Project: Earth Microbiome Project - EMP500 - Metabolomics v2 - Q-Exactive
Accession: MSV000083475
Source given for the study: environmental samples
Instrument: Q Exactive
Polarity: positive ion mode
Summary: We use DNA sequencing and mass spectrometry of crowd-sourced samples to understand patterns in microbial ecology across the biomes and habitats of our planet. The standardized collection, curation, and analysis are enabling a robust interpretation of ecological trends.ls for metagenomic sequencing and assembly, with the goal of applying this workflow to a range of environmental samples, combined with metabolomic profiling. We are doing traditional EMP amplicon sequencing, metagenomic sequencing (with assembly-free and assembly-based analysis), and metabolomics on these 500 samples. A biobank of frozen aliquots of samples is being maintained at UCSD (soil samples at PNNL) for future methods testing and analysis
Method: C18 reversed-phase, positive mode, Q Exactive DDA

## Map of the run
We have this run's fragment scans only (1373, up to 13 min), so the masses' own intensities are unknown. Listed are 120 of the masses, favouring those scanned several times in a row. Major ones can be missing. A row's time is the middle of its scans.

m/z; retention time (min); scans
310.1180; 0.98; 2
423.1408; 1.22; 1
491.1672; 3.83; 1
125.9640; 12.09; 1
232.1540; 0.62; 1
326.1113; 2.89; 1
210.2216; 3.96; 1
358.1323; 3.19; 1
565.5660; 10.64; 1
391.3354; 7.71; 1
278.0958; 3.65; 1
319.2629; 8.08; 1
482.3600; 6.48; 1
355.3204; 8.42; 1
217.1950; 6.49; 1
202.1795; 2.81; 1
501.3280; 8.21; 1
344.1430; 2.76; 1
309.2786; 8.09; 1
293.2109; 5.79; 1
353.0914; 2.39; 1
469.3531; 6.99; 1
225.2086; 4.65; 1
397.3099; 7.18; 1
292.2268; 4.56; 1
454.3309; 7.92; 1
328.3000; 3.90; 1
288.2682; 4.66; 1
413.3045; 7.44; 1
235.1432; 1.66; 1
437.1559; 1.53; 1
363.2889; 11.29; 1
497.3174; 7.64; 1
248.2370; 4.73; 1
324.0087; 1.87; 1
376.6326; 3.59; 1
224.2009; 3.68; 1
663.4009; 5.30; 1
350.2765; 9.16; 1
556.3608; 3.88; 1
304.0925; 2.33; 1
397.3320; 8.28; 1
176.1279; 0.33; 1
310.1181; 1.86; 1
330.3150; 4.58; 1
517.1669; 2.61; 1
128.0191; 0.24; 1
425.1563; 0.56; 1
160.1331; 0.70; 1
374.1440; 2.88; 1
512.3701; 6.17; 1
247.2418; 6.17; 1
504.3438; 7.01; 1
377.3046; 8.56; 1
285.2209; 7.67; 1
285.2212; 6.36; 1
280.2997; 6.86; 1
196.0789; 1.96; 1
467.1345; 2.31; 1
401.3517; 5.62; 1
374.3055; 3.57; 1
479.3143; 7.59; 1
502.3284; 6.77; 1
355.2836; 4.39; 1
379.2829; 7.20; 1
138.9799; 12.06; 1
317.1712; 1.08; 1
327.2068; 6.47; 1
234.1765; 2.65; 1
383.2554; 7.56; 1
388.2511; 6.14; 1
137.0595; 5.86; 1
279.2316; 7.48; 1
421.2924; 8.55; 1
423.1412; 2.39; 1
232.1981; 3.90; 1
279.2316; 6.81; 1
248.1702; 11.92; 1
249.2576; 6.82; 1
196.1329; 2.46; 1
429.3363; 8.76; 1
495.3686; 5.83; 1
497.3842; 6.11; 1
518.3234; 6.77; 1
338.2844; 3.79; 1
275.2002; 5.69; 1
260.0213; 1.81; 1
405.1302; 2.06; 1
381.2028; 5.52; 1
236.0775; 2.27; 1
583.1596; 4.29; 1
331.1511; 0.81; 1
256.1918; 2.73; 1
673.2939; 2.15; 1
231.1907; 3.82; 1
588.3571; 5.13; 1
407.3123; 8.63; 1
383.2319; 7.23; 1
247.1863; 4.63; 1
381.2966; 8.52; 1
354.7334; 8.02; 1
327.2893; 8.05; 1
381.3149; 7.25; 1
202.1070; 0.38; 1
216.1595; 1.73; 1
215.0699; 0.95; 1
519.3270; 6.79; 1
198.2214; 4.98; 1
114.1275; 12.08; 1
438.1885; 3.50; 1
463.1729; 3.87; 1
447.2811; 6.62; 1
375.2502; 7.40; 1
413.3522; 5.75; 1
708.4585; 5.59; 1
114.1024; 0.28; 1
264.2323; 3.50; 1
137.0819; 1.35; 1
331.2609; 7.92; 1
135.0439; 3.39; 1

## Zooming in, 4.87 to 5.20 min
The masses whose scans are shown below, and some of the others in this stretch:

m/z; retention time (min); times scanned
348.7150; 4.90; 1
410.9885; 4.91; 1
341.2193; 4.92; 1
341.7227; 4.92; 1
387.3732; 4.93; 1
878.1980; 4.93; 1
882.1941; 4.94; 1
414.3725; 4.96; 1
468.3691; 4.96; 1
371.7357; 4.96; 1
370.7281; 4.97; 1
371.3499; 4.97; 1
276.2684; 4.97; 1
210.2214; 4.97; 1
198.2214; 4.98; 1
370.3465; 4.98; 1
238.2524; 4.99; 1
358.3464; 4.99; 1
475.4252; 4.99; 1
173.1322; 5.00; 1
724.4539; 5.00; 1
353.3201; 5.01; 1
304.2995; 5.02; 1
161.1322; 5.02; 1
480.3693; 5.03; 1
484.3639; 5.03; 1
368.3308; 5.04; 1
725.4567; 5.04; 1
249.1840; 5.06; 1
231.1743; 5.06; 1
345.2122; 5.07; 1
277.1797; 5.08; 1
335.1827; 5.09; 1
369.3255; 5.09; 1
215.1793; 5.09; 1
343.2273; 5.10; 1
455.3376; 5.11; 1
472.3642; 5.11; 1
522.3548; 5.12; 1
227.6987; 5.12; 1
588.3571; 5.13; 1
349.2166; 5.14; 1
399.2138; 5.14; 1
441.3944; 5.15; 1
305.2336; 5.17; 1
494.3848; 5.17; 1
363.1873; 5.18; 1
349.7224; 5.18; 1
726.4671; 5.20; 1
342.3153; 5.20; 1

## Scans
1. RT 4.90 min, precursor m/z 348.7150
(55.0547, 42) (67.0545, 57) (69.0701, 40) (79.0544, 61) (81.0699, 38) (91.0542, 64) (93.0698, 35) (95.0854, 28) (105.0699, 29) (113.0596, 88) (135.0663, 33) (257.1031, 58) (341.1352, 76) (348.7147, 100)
Small ions: 135.0663 C6H7N4+, 113.0596 C6H9O2+, 105.0699 C8H9+, 95.0854 C7H11+, 93.0698 C7H9+, 91.0542 C7H7+, 81.0699 C6H9+, 79.0544 C6H7+, 69.0701 C5H9+, 67.0545 C5H7+. Possible markers: 91.0542 (benzyl or tropylium). Formula: undetermined. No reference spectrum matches.

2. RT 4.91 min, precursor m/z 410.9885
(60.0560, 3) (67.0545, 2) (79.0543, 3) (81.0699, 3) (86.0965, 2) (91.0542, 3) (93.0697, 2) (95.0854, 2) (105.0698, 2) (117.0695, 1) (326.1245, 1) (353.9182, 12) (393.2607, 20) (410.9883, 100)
Small ions: 117.0695 C9H9+, 105.0698 C8H9+, 95.0854 C7H11+, 93.0697 C7H9+, 91.0542 C7H7+, 86.0965 C5H12N+, 81.0699 C6H9+, 79.0543 C6H7+, 67.0545 C5H7+. Possible markers: 91.0542 (benzyl or tropylium). Formula: undetermined. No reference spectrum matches.

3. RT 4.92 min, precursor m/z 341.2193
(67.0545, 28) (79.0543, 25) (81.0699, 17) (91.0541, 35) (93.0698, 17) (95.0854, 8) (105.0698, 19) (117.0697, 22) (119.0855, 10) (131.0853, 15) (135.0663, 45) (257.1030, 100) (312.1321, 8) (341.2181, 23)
Small ions: 135.0663 C6H7N4+, 131.0853 C10H11+, 119.0855 C9H11+, 117.0697 C9H9+, 105.0698 C8H9+, 95.0854 C7H11+, 93.0698 C7H9+, 91.0541 C7H7+, 81.0699 C6H9+, 79.0543 C6H7+, 67.0545 C5H7+. Possible markers: 91.0541 (benzyl or tropylium). Formula: undetermined. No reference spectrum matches.

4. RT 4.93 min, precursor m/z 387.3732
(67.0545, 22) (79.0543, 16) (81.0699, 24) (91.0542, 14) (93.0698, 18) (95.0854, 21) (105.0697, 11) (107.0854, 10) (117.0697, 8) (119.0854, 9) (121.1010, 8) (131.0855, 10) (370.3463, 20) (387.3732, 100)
C26H47N2+; most likely C26H46N2 as [M+H]+. No structure assigned.
Possible structures for C26H46N2 [M+H]+ (probability): NCCCCC=CCC=CCC=CCC=CCC=CCCCCCCCCN (in silico): 13%; none of these: 87%
Assigned peaks: 67.0545 C5H7+; 79.0543 C6H7+; 81.0699 C6H9+; 91.0542 C7H7+; 93.0698 C7H9+; 95.0854 C7H11+; 105.0697 C8H9+; 107.0854 C8H11+; 117.0697 C9H9+; 119.0854 C9H11+; 131.0855 C10H11+; 370.3463 C26H44N+; 387.3732 C26H47N2+ (precursor)

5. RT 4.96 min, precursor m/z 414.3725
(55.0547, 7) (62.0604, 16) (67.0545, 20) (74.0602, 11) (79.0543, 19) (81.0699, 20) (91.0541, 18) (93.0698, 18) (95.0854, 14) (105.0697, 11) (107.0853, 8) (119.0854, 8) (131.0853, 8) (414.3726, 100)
The ion is C28H48NO+.
Assigned peaks: 55.0547 C4H7+; 62.0604 C2H8NO+; 67.0545 C5H7+; 74.0602 C3H8NO+; 79.0543 C6H7+; 81.0699 C6H9+; 91.0541 C7H7+; 93.0698 C7H9+; 95.0854 C7H11+; 105.0697 C8H9+; 107.0853 C8H11+; 119.0854 C9H11+; 131.0853 C10H11+; 414.3726 C28H48NO+ (precursor)

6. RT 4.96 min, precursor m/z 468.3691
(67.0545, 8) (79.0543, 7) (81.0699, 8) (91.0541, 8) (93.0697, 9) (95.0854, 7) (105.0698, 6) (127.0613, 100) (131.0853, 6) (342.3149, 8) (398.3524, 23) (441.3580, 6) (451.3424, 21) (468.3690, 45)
C28H46N5O+; most likely C28H45N5O as [M+H]+. No structure assigned.
Assigned peaks: 67.0545 C5H7+; 79.0543 C6H7+; 81.0699 C6H9+; 91.0541 C7H7+; 93.0697 C7H9+; 95.0854 C7H11+; 105.0698 C8H9+; 127.0613 C4H7N4O+; 131.0853 C10H11+; 342.3149 C24H40N+; 398.3524 C26H44N3+; 441.3580 C27H45N4O+; 451.3424 C28H43N4O+; 468.3690 C28H46N5O+ (precursor)

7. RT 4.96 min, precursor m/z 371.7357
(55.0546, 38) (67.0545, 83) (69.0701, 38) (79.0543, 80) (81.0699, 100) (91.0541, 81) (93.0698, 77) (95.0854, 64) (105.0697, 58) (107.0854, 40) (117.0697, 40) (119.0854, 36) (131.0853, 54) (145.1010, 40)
Small ions: 145.1010 C11H13+, 131.0853 C10H11+, 119.0854 C9H11+, 117.0697 C9H9+, 107.0854 C8H11+, 105.0697 C8H9+, 95.0854 C7H11+, 93.0698 C7H9+, 91.0541 C7H7+, 81.0699 C6H9+, 79.0543 C6H7+, 69.0701 C5H9+, 67.0545 C5H7+. Possible markers: 91.0541 (benzyl or tropylium). Formula: undetermined. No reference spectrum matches.

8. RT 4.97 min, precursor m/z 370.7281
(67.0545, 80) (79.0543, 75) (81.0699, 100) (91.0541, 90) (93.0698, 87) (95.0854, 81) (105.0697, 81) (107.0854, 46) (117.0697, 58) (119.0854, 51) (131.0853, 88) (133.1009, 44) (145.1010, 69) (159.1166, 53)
Small ions: 159.1166 C12H15+, 145.1010 C11H13+, 133.1009 C10H13+, 131.0853 C10H11+, 119.0854 C9H11+, 117.0697 C9H9+, 107.0854 C8H11+, 105.0697 C8H9+, 95.0854 C7H11+, 93.0698 C7H9+, 91.0541 C7H7+, 81.0699 C6H9+, 79.0543 C6H7+, 67.0545 C5H7+. Possible markers: 91.0541 (benzyl or tropylium). Formula: undetermined. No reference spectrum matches.

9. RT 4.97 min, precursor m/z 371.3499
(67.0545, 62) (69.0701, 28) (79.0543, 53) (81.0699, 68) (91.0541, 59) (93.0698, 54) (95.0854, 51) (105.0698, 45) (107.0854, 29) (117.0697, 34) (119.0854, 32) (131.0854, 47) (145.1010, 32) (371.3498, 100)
Small ions: 145.1010 C11H13+, 131.0854 C10H11+, 119.0854 C9H11+, 117.0697 C9H9+, 107.0854 C8H11+, 105.0698 C8H9+, 95.0854 C7H11+, 93.0698 C7H9+, 91.0541 C7H7+, 81.0699 C6H9+, 79.0543 C6H7+, 69.0701 C5H9+, 67.0545 C5H7+. Possible markers: 91.0541 (benzyl or tropylium). Formula: undetermined. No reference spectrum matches.

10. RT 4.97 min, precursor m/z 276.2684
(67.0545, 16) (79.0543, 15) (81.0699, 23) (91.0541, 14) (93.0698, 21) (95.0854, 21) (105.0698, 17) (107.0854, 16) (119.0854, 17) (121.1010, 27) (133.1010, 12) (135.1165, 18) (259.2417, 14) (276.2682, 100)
The ion is C19H34N+.
Assigned peaks: 67.0545 C5H7+; 79.0543 C6H7+; 81.0699 C6H9+; 91.0541 C7H7+; 93.0698 C7H9+; 95.0854 C7H11+; 105.0698 C8H9+; 107.0854 C8H11+; 119.0854 C9H11+; 133.1010 C10H13+; 135.1165 C10H15+; 259.2417 C19H31+; 276.2682 C19H34N+ (precursor)

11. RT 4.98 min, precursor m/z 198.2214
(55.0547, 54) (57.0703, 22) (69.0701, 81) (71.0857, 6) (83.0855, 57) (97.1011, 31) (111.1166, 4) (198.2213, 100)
The ion is C13H28N+.
Assigned peaks: 55.0547 C4H7+; 57.0703 C4H9+; 69.0701 C5H9+; 71.0857 C5H11+; 83.0855 C6H11+; 97.1011 C7H13+; 111.1166 C8H15+; 198.2213 C13H28N+ (precursor)

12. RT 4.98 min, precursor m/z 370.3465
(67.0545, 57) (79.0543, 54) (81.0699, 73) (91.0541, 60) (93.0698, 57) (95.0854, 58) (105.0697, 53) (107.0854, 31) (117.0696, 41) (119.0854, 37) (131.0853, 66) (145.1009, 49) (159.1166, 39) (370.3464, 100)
Elutes with scan 4, and together they fit one molecule, C26H46N2, as [M+H]+ there and [M+H-NH3]+ here. The ion is then C26H44N+.
Assigned peaks: 67.0545 C5H7+; 79.0543 C6H7+; 81.0699 C6H9+; 91.0541 C7H7+; 93.0698 C7H9+; 95.0854 C7H11+; 105.0697 C8H9+; 107.0854 C8H11+; 117.0696 C9H9+; 119.0854 C9H11+; 131.0853 C10H11+; 145.1009 C11H13+; 159.1166 C12H15+; 370.3464 C26H44N+ (precursor)

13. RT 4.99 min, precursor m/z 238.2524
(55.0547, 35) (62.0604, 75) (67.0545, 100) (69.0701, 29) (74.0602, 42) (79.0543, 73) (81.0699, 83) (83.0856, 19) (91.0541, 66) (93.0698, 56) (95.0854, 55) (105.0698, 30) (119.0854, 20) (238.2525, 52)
Best ion formula, uncertain: C16H32N+.
Assigned peaks: 55.0547 C4H7+; 67.0545 C5H7+; 69.0701 C5H9+; 79.0543 C6H7+; 81.0699 C6H9+; 83.0856 C6H11+; 93.0698 C7H9+; 95.0854 C7H11+; 238.2525 C16H32N+ (precursor)

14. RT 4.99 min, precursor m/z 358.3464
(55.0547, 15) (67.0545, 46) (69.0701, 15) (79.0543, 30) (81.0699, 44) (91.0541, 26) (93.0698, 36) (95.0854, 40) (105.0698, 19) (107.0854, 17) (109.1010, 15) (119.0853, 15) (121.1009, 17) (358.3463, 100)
Best ion formula, uncertain: C25H44N+.
Assigned peaks: 55.0547 C4H7+; 67.0545 C5H7+; 69.0701 C5H9+; 79.0543 C6H7+; 81.0699 C6H9+; 91.0541 C7H7+; 93.0698 C7H9+; 95.0854 C7H11+; 105.0698 C8H9+; 107.0854 C8H11+; 109.1010 C8H13+; 119.0853 C9H11+; 358.3463 C25H44N+ (precursor)

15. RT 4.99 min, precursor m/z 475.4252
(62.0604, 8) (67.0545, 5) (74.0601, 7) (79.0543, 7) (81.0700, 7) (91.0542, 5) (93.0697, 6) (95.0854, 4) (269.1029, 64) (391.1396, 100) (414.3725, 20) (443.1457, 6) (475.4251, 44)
Small ions: 93.0697 C7H9+, 91.0542 C7H7+, 81.0700 C6H9+, 79.0543 C6H7+, 74.0601 C3H8NO+, 62.0604 C2H8NO+. Formula: undetermined. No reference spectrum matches.

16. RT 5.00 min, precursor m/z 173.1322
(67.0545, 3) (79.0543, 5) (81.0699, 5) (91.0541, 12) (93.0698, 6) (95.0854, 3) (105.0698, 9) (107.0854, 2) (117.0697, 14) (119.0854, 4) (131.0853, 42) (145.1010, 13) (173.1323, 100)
The ion is C13H17+.
Assigned peaks: 67.0545 C5H7+; 79.0543 C6H7+; 81.0699 C6H9+; 91.0541 C7H7+; 93.0698 C7H9+; 95.0854 C7H11+; 105.0698 C8H9+; 107.0854 C8H11+; 117.0697 C9H9+; 119.0854 C9H11+; 131.0853 C10H11+; 145.1010 C11H13+; 173.1323 C13H17+ (precursor)

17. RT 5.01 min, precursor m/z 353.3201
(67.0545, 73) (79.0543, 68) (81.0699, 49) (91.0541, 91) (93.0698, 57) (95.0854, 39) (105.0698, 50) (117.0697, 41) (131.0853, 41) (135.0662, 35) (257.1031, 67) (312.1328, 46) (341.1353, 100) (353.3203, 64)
Small ions: 135.0662 C6H7N4+, 131.0853 C10H11+, 117.0697 C9H9+, 105.0698 C8H9+, 95.0854 C7H11+, 93.0698 C7H9+, 91.0541 C7H7+, 81.0699 C6H9+, 79.0543 C6H7+, 67.0545 C5H7+. Possible markers: 91.0541 (benzyl or tropylium). Formula: undetermined. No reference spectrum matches.

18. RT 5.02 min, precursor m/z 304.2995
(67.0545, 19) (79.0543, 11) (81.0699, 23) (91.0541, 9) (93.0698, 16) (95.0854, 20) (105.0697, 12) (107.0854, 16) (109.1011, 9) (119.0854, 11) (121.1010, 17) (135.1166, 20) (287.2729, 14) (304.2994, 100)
The ion is C21H38N+.
Assigned peaks: 67.0545 C5H7+; 79.0543 C6H7+; 81.0699 C6H9+; 91.0541 C7H7+; 93.0698 C7H9+; 95.0854 C7H11+; 105.0697 C8H9+; 107.0854 C8H11+; 109.1011 C8H13+; 119.0854 C9H11+; 135.1166 C10H15+; 287.2729 C21H35+; 304.2994 C21H38N+ (precursor)

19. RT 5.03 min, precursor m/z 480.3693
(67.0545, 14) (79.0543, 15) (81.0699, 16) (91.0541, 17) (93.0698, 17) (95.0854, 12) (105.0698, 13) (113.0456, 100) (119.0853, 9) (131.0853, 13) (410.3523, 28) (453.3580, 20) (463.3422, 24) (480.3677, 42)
C29H46N5O+; most likely C29H45N5O as [M+H]+. No structure assigned.
Assigned peaks: 67.0545 C5H7+; 79.0543 C6H7+; 81.0699 C6H9+; 91.0541 C7H7+; 93.0698 C7H9+; 95.0854 C7H11+; 105.0698 C8H9+; 119.0853 C9H11+; 131.0853 C10H11+; 410.3523 C27H44N3+; 453.3580 C28H45N4O+; 463.3422 C29H43N4O+; 480.3677 C29H46N5O+ (precursor)

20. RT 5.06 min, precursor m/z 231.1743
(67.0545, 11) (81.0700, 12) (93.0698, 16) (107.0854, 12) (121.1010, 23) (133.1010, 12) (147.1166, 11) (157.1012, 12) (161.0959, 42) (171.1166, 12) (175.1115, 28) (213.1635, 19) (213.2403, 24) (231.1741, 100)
The ion is C16H23O+.
Assigned peaks: 67.0545 C5H7+; 81.0700 C6H9+; 93.0698 C7H9+; 107.0854 C8H11+; 133.1010 C10H13+; 147.1166 C11H15+; 157.1012 C12H13+; 161.0959 C11H13O+; 171.1166 C13H15+; 175.1115 C12H15O+; 213.1635 C16H21+; 231.1741 C16H23O+ (precursor)

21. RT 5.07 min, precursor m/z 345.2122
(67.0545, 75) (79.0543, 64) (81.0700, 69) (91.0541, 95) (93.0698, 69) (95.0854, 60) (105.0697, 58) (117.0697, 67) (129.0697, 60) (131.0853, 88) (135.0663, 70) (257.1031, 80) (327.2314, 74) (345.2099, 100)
Small ions: 135.0663 C6H7N4+, 131.0853 C10H11+, 129.0697 C10H9+, 117.0697 C9H9+, 105.0697 C8H9+, 95.0854 C7H11+, 93.0698 C7H9+, 91.0541 C7H7+, 81.0700 C6H9+, 79.0543 C6H7+, 67.0545 C5H7+. Possible markers: 91.0541 (benzyl or tropylium). Formula: undetermined. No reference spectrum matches.

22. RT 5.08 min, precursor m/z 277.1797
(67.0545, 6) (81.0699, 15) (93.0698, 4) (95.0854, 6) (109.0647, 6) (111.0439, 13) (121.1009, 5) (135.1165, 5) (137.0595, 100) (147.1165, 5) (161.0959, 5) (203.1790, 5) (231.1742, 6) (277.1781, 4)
The ion is C17H25O3+.
Assigned peaks: 67.0545 C5H7+; 81.0699 C6H9+; 93.0698 C7H9+; 95.0854 C7H11+; 109.0647 C7H9O+; 111.0439 C6H7O2+; 135.1165 C10H15+; 137.0595 C8H9O2+; 147.1165 C11H15+; 161.0959 C11H13O+; 203.1790 C15H23+; 231.1742 C16H23O+; 277.1781 C17H25O3+ (precursor)

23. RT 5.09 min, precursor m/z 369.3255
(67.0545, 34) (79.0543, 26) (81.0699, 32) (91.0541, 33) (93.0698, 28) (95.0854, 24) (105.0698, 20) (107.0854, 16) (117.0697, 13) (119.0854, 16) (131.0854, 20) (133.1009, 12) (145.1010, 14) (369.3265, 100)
Best ion formula, uncertain: C25H41N2+. This scan alone may not settle the call.
Assigned peaks: 67.0545 C5H7+; 79.0543 C6H7+; 81.0699 C6H9+; 91.0541 C7H7+; 93.0698 C7H9+; 95.0854 C7H11+; 105.0698 C8H9+; 107.0854 C8H11+; 117.0697 C9H9+; 119.0854 C9H11+; 131.0854 C10H11+; 133.1009 C10H13+; 145.1010 C11H13+; 369.3265 C25H41N2+ (precursor)

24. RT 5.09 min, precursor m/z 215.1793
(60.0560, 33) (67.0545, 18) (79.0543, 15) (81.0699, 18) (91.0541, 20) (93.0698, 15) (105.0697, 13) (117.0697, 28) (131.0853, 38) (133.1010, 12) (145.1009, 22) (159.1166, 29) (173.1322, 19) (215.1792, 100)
The ion is C16H23+.
Assigned peaks: 67.0545 C5H7+; 79.0543 C6H7+; 81.0699 C6H9+; 91.0541 C7H7+; 93.0698 C7H9+; 105.0697 C8H9+; 117.0697 C9H9+; 131.0853 C10H11+; 133.1010 C10H13+; 145.1009 C11H13+; 159.1166 C12H15+; 173.1322 C13H17+; 215.1792 C16H23+ (precursor)

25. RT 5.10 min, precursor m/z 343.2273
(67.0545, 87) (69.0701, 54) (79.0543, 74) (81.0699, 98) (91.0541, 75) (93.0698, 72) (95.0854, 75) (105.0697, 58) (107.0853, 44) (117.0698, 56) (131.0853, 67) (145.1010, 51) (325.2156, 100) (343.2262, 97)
The ion is C22H31O3+.
Assigned peaks: 67.0545 C5H7+; 69.0701 C5H9+; 79.0543 C6H7+; 81.0699 C6H9+; 91.0541 C7H7+; 93.0698 C7H9+; 95.0854 C7H11+; 105.0697 C8H9+; 107.0853 C8H11+; 117.0698 C9H9+; 131.0853 C10H11+; 145.1010 C11H13+; 325.2156 C22H29O2+; 343.2262 C22H31O3+ (precursor)

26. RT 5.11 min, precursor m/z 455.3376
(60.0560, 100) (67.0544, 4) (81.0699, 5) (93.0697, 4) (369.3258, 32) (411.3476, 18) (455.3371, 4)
Best ion formula, uncertain: C27H43N4O2+.
Assigned peaks: 67.0544 C5H7+; 81.0699 C6H9+; 93.0697 C7H9+; 369.3258 C25H41N2+; 411.3476 C26H43N4+; 455.3371 C27H43N4O2+ (precursor)

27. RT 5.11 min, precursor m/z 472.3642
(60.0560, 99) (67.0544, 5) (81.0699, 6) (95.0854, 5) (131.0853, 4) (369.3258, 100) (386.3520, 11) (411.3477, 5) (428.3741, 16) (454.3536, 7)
Best ion formula, uncertain: C27H46N5O2+.
Assigned peaks: 67.0544 C5H7+; 81.0699 C6H9+; 95.0854 C7H11+; 131.0853 C10H11+; 369.3258 C25H41N2+; 386.3520 C25H44N3+; 411.3477 C26H43N4+; 428.3741 C26H46N5+; 454.3536 C27H44N5O+

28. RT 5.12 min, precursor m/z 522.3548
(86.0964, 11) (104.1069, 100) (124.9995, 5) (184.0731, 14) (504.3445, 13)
The ion is C26H53NO7P+. Class: Glycerophospholipids.
Assigned peaks: 86.0964 C5H12N+; 104.1069 C5H14NO+; 124.9995 C2H6O4P+; 184.0731 C5H15NO4P+; 504.3445 C26H51NO6P+

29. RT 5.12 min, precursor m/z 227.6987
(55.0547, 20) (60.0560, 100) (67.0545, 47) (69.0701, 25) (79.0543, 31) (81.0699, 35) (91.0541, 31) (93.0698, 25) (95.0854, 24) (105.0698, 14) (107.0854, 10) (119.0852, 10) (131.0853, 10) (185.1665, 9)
Formula: undetermined. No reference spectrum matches.

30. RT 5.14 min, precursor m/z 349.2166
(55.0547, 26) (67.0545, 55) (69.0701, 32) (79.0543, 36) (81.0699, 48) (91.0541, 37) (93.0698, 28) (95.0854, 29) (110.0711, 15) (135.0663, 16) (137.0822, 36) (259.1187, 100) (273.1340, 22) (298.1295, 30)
Small ions: 137.0822 C6H9N4+, 135.0663 C6H7N4+, 110.0711 C5H8N3+, 95.0854 C7H11+, 93.0698 C7H9+, 91.0541 C7H7+, 81.0699 C6H9+, 79.0543 C6H7+, 69.0701 C5H9+, 67.0545 C5H7+. Possible markers: 110.0711 (histidine immonium), 91.0541 (benzyl or tropylium). Formula: undetermined. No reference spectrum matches.

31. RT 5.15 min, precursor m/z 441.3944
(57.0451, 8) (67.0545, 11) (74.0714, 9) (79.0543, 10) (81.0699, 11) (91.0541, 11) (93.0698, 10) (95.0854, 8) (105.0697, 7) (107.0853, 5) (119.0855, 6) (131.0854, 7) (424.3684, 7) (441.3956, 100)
C27H53O4+; most likely C27H52O4 as [M+H]+. No structure assigned. This scan alone may not settle the call.
Assigned peaks: 67.0545 C5H7+; 79.0543 C6H7+; 81.0699 C6H9+; 91.0541 C7H7+; 93.0698 C7H9+; 95.0854 C7H11+; 105.0697 C8H9+; 107.0853 C8H11+; 119.0855 C9H11+; 131.0854 C10H11+; 441.3956 C27H53O4+ (precursor)

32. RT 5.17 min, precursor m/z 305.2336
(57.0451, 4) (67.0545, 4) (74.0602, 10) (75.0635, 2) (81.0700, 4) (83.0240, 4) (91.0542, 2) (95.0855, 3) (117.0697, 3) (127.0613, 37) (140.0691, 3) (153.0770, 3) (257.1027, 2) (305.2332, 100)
Small ions: 153.0770 C6H9N4O+, 95.0855 C7H11+, 91.0542 C7H7+, 83.0240 C3H3N2O+, 81.0700 C6H9+, 74.0602 C3H8NO+, 67.0545 C5H7+, 57.0451 C2H5N2+. Ranked ion formulas (unconfirmed): C17H29N4O+, score 0.38. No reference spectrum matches.

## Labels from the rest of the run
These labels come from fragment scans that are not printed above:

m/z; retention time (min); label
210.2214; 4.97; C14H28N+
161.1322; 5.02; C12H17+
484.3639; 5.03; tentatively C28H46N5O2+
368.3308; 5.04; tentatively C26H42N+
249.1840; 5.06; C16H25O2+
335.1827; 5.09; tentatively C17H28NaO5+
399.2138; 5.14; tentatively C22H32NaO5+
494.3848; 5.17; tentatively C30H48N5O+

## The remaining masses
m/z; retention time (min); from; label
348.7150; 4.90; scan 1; unknown
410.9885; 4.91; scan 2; unknown
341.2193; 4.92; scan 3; unknown
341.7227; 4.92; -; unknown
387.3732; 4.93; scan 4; probably C26H46N2 [M+H]+
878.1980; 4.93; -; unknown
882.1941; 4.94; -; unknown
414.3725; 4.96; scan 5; C28H48NO+
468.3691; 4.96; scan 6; probably C28H45N5O [M+H]+
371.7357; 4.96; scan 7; unknown
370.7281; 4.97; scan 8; unknown
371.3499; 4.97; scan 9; unknown
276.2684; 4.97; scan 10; C19H34N+
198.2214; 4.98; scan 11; C13H28N+
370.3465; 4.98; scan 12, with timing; probably [M+H-NH3]+ of the molecule that gives 387.3732 (C26H46N2)
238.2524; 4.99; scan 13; tentatively C16H32N+
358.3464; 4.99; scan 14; tentatively C25H44N+
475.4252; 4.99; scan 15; unknown
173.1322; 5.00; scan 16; C13H17+
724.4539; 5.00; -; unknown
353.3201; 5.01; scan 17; unknown
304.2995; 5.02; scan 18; C21H38N+
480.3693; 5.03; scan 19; probably C29H45N5O [M+H]+
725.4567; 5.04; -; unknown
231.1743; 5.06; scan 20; C16H23O+
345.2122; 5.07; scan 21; unknown
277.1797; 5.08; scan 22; C17H25O3+
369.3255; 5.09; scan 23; tentatively C25H41N2+
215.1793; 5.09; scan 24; C16H23+
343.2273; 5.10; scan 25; C22H31O3+
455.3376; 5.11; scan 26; tentatively C27H43N4O2+
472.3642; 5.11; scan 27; tentatively C27H46N5O2+
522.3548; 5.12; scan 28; C26H53NO7P+
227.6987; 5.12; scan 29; unknown
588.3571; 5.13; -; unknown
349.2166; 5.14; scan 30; unknown
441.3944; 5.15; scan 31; probably C27H52O4 [M+H]+
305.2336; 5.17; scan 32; unknown
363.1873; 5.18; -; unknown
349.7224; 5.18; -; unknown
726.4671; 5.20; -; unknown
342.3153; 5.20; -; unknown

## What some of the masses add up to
- At 4.93 min, 2 masses probably come from one molecule, C26H46N2: 387.3732 [M+H]+ and 370.3465 [M+H-NH3]+.